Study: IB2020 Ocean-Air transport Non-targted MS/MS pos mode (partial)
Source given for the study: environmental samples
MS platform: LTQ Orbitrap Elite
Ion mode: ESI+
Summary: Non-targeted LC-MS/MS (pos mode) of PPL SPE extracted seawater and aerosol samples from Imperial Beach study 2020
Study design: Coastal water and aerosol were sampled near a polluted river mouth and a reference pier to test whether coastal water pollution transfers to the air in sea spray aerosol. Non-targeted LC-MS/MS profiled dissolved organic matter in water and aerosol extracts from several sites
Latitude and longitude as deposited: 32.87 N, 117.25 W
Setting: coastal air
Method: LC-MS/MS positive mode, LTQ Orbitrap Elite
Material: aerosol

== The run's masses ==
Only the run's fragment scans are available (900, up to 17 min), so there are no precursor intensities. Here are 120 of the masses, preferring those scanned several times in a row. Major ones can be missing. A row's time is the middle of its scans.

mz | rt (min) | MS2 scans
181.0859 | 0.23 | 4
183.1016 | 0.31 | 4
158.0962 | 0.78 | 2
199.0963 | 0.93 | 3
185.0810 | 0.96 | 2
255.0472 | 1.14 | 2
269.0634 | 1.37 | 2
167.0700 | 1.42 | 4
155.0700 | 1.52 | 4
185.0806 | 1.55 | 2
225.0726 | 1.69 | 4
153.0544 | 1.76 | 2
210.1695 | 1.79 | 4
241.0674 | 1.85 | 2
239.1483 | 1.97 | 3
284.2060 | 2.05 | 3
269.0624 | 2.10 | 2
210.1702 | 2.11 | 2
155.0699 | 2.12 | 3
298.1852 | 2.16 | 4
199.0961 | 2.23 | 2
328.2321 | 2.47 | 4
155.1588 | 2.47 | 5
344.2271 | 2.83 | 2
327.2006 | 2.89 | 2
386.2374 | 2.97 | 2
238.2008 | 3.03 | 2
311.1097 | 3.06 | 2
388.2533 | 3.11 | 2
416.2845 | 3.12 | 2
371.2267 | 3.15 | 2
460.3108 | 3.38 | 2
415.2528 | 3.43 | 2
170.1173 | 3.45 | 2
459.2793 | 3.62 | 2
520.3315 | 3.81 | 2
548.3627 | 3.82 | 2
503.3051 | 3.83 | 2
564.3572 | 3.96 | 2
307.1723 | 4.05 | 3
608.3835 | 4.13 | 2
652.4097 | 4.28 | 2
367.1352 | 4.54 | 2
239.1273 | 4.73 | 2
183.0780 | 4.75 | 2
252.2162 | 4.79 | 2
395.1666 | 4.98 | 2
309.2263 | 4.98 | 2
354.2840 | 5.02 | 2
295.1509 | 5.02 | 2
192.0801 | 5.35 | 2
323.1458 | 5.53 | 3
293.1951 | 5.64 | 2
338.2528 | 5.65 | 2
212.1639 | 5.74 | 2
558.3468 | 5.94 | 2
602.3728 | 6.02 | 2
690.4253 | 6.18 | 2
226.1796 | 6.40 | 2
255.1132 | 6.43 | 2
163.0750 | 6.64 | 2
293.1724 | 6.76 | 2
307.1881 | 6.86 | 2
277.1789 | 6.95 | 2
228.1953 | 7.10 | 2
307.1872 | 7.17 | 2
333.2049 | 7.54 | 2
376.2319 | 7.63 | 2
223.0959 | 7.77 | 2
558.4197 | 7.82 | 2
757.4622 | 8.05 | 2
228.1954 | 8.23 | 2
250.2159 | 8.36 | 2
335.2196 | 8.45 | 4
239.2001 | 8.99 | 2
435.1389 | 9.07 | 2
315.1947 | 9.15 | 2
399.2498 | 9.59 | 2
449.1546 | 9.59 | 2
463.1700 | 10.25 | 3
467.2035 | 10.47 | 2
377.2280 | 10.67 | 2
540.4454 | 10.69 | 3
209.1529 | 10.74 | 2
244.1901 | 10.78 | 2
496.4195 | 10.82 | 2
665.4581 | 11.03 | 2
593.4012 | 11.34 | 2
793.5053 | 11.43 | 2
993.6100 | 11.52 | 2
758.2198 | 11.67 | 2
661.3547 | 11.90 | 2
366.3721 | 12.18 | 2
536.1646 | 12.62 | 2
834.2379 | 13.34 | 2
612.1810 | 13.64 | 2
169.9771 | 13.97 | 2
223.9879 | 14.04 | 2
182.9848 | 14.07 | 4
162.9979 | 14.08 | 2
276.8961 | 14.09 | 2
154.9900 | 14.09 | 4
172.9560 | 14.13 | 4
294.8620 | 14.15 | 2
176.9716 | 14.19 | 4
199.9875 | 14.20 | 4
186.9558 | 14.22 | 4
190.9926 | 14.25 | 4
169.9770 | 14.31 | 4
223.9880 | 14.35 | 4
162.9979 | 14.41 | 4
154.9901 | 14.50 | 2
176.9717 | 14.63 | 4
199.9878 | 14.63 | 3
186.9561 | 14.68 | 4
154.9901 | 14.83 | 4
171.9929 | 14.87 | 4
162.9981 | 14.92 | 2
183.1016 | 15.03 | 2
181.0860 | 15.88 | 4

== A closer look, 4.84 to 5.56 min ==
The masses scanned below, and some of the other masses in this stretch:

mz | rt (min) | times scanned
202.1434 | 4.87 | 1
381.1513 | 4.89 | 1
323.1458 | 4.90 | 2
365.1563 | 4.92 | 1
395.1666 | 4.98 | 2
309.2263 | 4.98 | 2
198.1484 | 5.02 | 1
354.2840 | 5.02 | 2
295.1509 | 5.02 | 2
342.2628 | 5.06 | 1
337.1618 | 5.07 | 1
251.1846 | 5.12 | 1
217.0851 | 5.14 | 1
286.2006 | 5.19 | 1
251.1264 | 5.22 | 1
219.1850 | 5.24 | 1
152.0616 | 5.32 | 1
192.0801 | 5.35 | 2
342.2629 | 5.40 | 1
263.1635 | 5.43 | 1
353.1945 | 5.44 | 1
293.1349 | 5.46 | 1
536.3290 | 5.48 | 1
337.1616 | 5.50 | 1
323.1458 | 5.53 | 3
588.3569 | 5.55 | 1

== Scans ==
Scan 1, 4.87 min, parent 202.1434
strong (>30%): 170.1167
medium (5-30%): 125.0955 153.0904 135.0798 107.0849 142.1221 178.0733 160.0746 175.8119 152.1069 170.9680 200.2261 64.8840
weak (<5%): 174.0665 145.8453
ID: Ion C10H20NO3+, likely [M+H]+ of C10H19NO3; structure open. Likely class: Fatty Acyls.
Assigned peaks: 107.0849 C8H11+; 125.0955 C8H13O+; 135.0798 C9H11O+; 142.1221 C8H16NO+; 152.1069 C9H14NO+; 153.0904 C9H13O2+; 170.1167 C9H16NO2+
Ranked candidates for C10H19NO3 [M+H]+: methyl 9-amino-9-oxononanoate, COC(=O)CCCCCCCC(N)=O: 0.42; 10-amino-10-oxodecanoic acid, NC(=O)CCCCCCCCC(=O)O: 0.03; 8-amino-3,6-dimethyl-8-oxooctanoic acid, CC(CCC(C)CC(=O)O)CC(N)=O: 0.03; not listed: 0.52

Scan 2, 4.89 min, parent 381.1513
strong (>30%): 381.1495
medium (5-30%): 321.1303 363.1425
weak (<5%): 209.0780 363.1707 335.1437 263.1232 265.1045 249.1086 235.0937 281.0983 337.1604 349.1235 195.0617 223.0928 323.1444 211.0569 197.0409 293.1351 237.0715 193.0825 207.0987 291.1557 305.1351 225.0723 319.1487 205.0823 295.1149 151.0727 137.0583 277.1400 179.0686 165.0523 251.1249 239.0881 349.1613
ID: Ion C17H26NaO8+, likely [M+Na]+ of C17H26O8; structure open.
Assigned peaks: 137.0583 C8H9O2+; 151.0727 C7H12NaO2+; 165.0523 C7H10NaO3+; 179.0686 C10H11O3+; 193.0825 C9H14NaO3+; 195.0617 C8H12NaO4+; 197.0409 C7H10NaO5+; 205.0823 C10H14NaO3+; 207.0987 C10H16NaO3+; 209.0780 C9H14NaO4+; 211.0569 C8H12NaO5+; 223.0928 C10H16NaO4+; 225.0723 C9H14NaO5+; 235.0937 C11H16NaO4+; 237.0715 C10H14NaO5+; 239.0881 C10H16NaO5+; 249.1086 C12H18NaO4+; 251.1249 C12H20NaO4+; 265.1045 C12H18NaO5+; 277.1400 C14H22NaO4+; 281.0983 C12H18NaO6+; 291.1557 C15H24NaO4+; 293.1351 C14H22NaO5+; 295.1149 C13H20NaO6+; 305.1351 C15H22NaO5+; 321.1303 C15H22NaO6+; 323.1444 C15H24NaO6+; 337.1604 C16H26NaO6+; 349.1235 C16H22NaO7+; 381.1495 precursor

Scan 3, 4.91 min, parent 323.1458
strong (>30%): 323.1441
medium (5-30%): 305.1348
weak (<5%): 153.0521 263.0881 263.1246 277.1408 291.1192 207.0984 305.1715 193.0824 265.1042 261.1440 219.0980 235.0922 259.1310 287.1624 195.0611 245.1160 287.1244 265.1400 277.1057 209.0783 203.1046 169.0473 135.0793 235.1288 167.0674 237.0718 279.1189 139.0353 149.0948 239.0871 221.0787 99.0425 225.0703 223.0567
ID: Tentative composition C15H24NaO6+.
Assigned peaks: 135.0793 C9H11O+; 139.0353 C5H8NaO3+; 149.0948 C10H13O+; 153.0521 C6H10NaO3+; 167.0674 C7H12NaO3+; 169.0473 C6H10NaO4+; 193.0824 C9H14NaO3+; 195.0611 C8H12NaO4+; 207.0984 C10H16NaO3+; 209.0783 C9H14NaO4+; 219.0980 C11H16NaO3+; 223.0567 C9H12NaO5+; 235.0922 C11H16NaO4+; 235.1288 C12H20NaO3+; 237.0718 C10H14NaO5+; 245.1160 C15H17O3+; 263.0881 C12H16NaO5+; 263.1246 C13H20NaO4+; 265.1042 C12H18NaO5+; 265.1400 C13H22NaO4+; 277.1408 C14H22NaO4+; 279.1189 C13H20NaO5+; 291.1192 C14H20NaO5+; 305.1348 C15H22NaO5+; 323.1441 precursor

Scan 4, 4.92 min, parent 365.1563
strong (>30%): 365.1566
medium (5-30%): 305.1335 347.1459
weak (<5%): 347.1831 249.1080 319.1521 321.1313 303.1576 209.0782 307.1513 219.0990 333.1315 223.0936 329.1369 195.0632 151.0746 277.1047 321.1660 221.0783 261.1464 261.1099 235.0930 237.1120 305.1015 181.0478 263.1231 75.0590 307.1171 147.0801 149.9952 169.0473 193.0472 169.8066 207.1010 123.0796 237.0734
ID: Ion C17H26NaO7+, likely [M+Na]+ of C17H26O7; structure open.

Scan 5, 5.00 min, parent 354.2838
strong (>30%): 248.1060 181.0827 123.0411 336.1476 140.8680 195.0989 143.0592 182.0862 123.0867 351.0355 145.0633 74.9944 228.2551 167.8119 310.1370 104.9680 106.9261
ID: Ion formula C17H40NO6+; adduct and structure open. This scan alone may not settle the call.

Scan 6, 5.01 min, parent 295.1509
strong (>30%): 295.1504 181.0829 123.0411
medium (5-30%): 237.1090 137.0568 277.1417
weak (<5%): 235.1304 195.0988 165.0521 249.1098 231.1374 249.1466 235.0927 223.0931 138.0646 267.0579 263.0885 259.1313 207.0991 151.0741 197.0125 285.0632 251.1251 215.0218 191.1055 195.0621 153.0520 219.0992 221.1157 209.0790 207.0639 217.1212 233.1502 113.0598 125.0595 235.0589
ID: Tentative composition C14H24NaO5+.
Assigned peaks: 123.0411 C5H8NaO2+; 137.0568 C6H10NaO2+; 165.0521 C7H10NaO3+; 181.0829 C8H14NaO3+; 195.0988 C9H16NaO3+; 207.0991 C10H16NaO3+; 223.0931 C10H16NaO4+; 235.0927 C11H16NaO4+; 235.1304 C12H20NaO3+; 237.1090 C11H18NaO4+; 295.1504 precursor

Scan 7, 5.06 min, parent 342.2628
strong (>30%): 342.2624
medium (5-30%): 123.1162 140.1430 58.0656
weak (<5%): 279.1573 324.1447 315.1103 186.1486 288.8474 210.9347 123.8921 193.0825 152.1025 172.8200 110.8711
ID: Tentative composition C19H36NO4+.
Assigned peaks: 58.0656 C3H8N+; 123.1162 C9H15+; 140.1430 C9H18N+; 186.1486 C10H20NO2+; 342.2624 precursor

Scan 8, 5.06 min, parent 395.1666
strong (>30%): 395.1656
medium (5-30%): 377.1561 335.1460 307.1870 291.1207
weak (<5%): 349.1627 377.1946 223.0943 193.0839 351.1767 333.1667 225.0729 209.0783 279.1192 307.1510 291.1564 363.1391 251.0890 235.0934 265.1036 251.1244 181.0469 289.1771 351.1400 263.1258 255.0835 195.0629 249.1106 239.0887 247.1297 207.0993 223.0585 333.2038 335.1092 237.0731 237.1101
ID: Ion C18H28NaO8+, likely [M+Na]+ of C18H28O8; structure open. This scan alone may not settle the call.
Assigned peaks: 181.0469 C7H10NaO4+; 195.0629 C8H12NaO4+; 207.0993 C10H16NaO3+; 209.0783 C9H14NaO4+; 223.0585 C11H11O5+; 225.0729 C9H14NaO5+; 235.0934 C11H16NaO4+; 237.0731 C10H14NaO5+; 239.0887 C10H16NaO5+; 247.1297 C13H20NaO3+; 249.1106 C14H17O4+; 251.0890 C11H16NaO5+; 251.1244 C12H20NaO4+; 255.0835 C10H16NaO6+; 265.1036 C12H18NaO5+; 279.1192 C13H20NaO5+; 289.1771 C16H26NaO3+; 291.1207 C16H19O5+; 291.1564 C15H24NaO4+; 307.1510 C15H24NaO5+; 307.1870 C16H28NaO4+; 333.1667 C17H26NaO5+; 335.1092 C15H20NaO7+; 335.1460 C16H24NaO6+; 351.1400 C16H24NaO7+; 351.1767 C17H28NaO6+; 363.1391 C17H24NaO7+; 377.1561 C18H26NaO7+; 395.1656 precursor

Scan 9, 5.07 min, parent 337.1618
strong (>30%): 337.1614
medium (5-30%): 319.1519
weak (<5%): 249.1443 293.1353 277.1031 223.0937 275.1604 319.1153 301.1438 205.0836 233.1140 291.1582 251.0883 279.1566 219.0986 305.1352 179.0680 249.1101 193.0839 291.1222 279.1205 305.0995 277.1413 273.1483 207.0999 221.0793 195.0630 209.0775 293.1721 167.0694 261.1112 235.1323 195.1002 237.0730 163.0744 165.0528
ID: Ion C16H26NaO6+, likely [M+Na]+ of C16H26O6; structure open. This scan alone may not settle the call.
Assigned peaks: 163.0744 C10H11O2+; 167.0694 C9H11O3+; 179.0680 C8H12NaO3+; 195.0630 C8H12NaO4+; 195.1002 C11H15O3+; 205.0836 C10H14NaO3+; 207.0999 C12H15O3+; 209.0775 C9H14NaO4+; 219.0986 C11H16NaO3+; 223.0937 C10H16NaO4+; 233.1140 C12H18NaO3+; 235.1323 C14H19O3+; 237.0730 C10H14NaO5+; 249.1443 C13H22NaO3+; 251.0883 C11H16NaO5+; 275.1604 C15H24NaO3+; 277.1031 C13H18NaO5+; 293.1353 C14H22NaO5+; 293.1721 C15H26NaO4+; 305.1352 C15H22NaO5+; 337.1614 precursor

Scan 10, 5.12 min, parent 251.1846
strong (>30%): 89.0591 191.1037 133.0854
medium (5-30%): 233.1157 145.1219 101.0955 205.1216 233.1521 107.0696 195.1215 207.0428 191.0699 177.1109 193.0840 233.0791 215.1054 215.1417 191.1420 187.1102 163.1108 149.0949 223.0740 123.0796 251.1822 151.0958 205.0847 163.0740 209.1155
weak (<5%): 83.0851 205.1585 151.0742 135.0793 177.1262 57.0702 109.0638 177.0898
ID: [M+H]+ of C12H26O5; a weak lead is Tetraethyleneglycol monobutyl ether, CCCCOCCOCCOCCOCCO or something close to it. Likely class: Organooxygen compounds.
Assigned peaks: 57.0702 C4H9+; 83.0851 C6H11+; 89.0591 C4H9O2+; 101.0955 C6H13O+; 107.0696 C4H11O3+; 109.0638 C7H9O+; 123.0796 C8H11O+; 133.0854 C6H13O3+; 135.0793 C9H11O+; 145.1219 C8H17O2+; 149.0949 C10H13O+; 151.0958 C6H15O4+; 163.1108 C11H15O+; 177.1109 C8H17O4+; 195.1215 C8H19O5+; 251.1822 precursor
Ranked candidates for C12H26O5 [M+H]+: Tetraethyleneglycol monobutyl ether, CCCCOCCOCCOCCOCCO: 0.35; not listed: 0.65

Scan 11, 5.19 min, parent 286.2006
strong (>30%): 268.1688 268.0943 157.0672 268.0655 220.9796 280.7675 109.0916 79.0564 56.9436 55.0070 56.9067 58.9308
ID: Tentative composition C15H28NO4+. This scan alone may not settle the call.

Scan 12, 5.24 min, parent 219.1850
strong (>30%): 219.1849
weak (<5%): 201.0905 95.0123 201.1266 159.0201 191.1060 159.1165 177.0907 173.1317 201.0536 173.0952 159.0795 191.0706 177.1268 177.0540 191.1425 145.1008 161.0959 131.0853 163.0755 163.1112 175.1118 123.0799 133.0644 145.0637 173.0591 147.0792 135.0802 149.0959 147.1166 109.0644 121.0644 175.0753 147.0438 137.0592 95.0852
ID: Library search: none. Formula: undetermined. Small ions: 173.1317 C13H17+, 159.1165 C12H15+, 147.1166 C11H15+, 145.1008 C11H13+, 131.0853 C10H11+, 95.0852 C7H11+.

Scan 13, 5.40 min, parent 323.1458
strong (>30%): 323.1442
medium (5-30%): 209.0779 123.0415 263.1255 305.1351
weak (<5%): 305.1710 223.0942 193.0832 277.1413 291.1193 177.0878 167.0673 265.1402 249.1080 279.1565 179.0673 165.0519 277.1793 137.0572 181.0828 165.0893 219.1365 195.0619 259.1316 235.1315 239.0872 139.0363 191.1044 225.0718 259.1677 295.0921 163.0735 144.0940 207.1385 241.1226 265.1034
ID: Ion C15H24NaO6+, likely [M+Na]+ of C15H24O6; structure open.
Assigned peaks: 123.0415 C5H8NaO2+; 137.0572 C6H10NaO2+; 139.0363 C5H8NaO3+; 165.0519 C7H10NaO3+; 167.0673 C7H12NaO3+; 177.0878 C9H14NaO2+; 179.0673 C8H12NaO3+; 181.0828 C8H14NaO3+; 191.1044 C10H16NaO2+; 193.0832 C9H14NaO3+; 195.0619 C8H12NaO4+; 209.0779 C9H14NaO4+; 219.1365 C14H19O2+; 225.0718 C9H14NaO5+; 235.1315 C14H19O3+; 239.0872 C10H16NaO5+; 249.1080 C12H18NaO4+; 265.1402 C13H22NaO4+; 279.1565 C14H24NaO4+; 291.1193 C14H20NaO5+; 305.1351 C15H22NaO5+; 323.1442 precursor

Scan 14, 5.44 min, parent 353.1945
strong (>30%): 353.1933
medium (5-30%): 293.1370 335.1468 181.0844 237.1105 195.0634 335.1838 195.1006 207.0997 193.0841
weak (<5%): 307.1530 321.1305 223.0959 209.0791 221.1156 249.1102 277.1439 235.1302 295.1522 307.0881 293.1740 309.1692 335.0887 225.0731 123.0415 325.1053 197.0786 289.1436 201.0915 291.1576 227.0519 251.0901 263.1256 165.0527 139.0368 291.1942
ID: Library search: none. Formula: undetermined. Losses from the precursor: H2O to 335.1838, C2H6O to 307.1530, C2H4O2 to 293.1740.

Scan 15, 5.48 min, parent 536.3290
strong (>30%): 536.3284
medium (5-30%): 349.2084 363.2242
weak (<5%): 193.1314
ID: Tentative composition C26H47N3NaO7+.
Assigned peaks: 349.2084 C17H30N2NaO4+; 363.2242 C18H32N2NaO4+; 536.3284 precursor

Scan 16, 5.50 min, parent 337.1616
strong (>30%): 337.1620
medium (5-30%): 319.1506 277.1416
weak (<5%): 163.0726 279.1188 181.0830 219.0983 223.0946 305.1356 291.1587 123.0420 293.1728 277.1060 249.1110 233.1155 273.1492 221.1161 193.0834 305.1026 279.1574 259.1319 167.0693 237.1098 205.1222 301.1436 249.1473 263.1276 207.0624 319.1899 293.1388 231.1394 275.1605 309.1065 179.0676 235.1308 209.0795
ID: Tentative composition C16H26NaO6+. This ion alone may not settle the call.
Assigned peaks: 123.0420 C5H8NaO2+; 163.0726 C8H12NaO2+; 167.0693 C9H11O3+; 179.0676 C8H12NaO3+; 181.0830 C8H14NaO3+; 193.0834 C9H14NaO3+; 205.1222 C13H17O2+; 207.0624 C9H12NaO4+; 209.0795 C11H13O4+; 219.0983 C11H16NaO3+; 221.1161 C13H17O3+; 233.1155 C14H17O3+; 237.1098 C11H18NaO4+; 249.1110 C14H17O4+; 249.1473 C15H21O3+; 259.1319 C16H19O3+; 263.1276 C15H19O4+; 275.1605 C15H24NaO3+; 277.1416 C16H21O4+; 279.1188 C13H20NaO5+; 279.1574 C16H23O4+; 305.1356 C15H22NaO5+; 319.1506 C16H24NaO5+; 337.1620 precursor

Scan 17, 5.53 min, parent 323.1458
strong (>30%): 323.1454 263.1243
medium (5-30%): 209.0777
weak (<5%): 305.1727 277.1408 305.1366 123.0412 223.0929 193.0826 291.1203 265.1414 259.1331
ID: Ion C15H24NaO6+, likely [M+Na]+ of C15H24O6; structure open.
Assigned peaks: 209.0777 C9H14NaO4+; 263.1243 C13H20NaO4+; 277.1408 C14H22NaO4+; 323.1454 precursor

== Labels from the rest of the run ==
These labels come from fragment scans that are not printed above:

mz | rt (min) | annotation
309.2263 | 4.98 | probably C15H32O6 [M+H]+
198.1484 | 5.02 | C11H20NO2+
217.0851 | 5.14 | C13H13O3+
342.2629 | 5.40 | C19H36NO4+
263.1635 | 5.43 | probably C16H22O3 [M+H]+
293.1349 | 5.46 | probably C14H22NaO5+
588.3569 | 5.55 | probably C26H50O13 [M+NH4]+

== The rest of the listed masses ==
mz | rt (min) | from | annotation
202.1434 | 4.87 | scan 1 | probably C10H19NO3 [M+H]+
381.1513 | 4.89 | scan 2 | probably C17H26O8 [M+Na]+
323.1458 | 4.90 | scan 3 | tentatively C15H24NaO6+
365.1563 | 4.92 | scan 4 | probably C17H26O7 [M+Na]+
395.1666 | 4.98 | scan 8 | probably C18H28O8 [M+Na]+
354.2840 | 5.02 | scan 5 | probably C17H40NO6+
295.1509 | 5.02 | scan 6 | tentatively C14H24NaO5+
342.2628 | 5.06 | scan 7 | tentatively C19H36NO4+
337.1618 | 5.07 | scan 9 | probably C16H26O6 [M+Na]+
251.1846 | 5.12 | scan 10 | tentatively Tetraethyleneglycol monobutyl ether or an isomer, C12H26O5 [M+H]+, usually a lab contaminant
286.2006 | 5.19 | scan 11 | tentatively C15H28NO4+
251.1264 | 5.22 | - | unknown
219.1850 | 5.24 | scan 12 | unknown
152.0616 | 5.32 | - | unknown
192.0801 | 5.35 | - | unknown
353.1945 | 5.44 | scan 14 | unknown
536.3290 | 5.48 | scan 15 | tentatively C26H47N3NaO7+
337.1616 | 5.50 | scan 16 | tentatively C16H26NaO6+
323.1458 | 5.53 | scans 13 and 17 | probably C15H24O6 [M+Na]+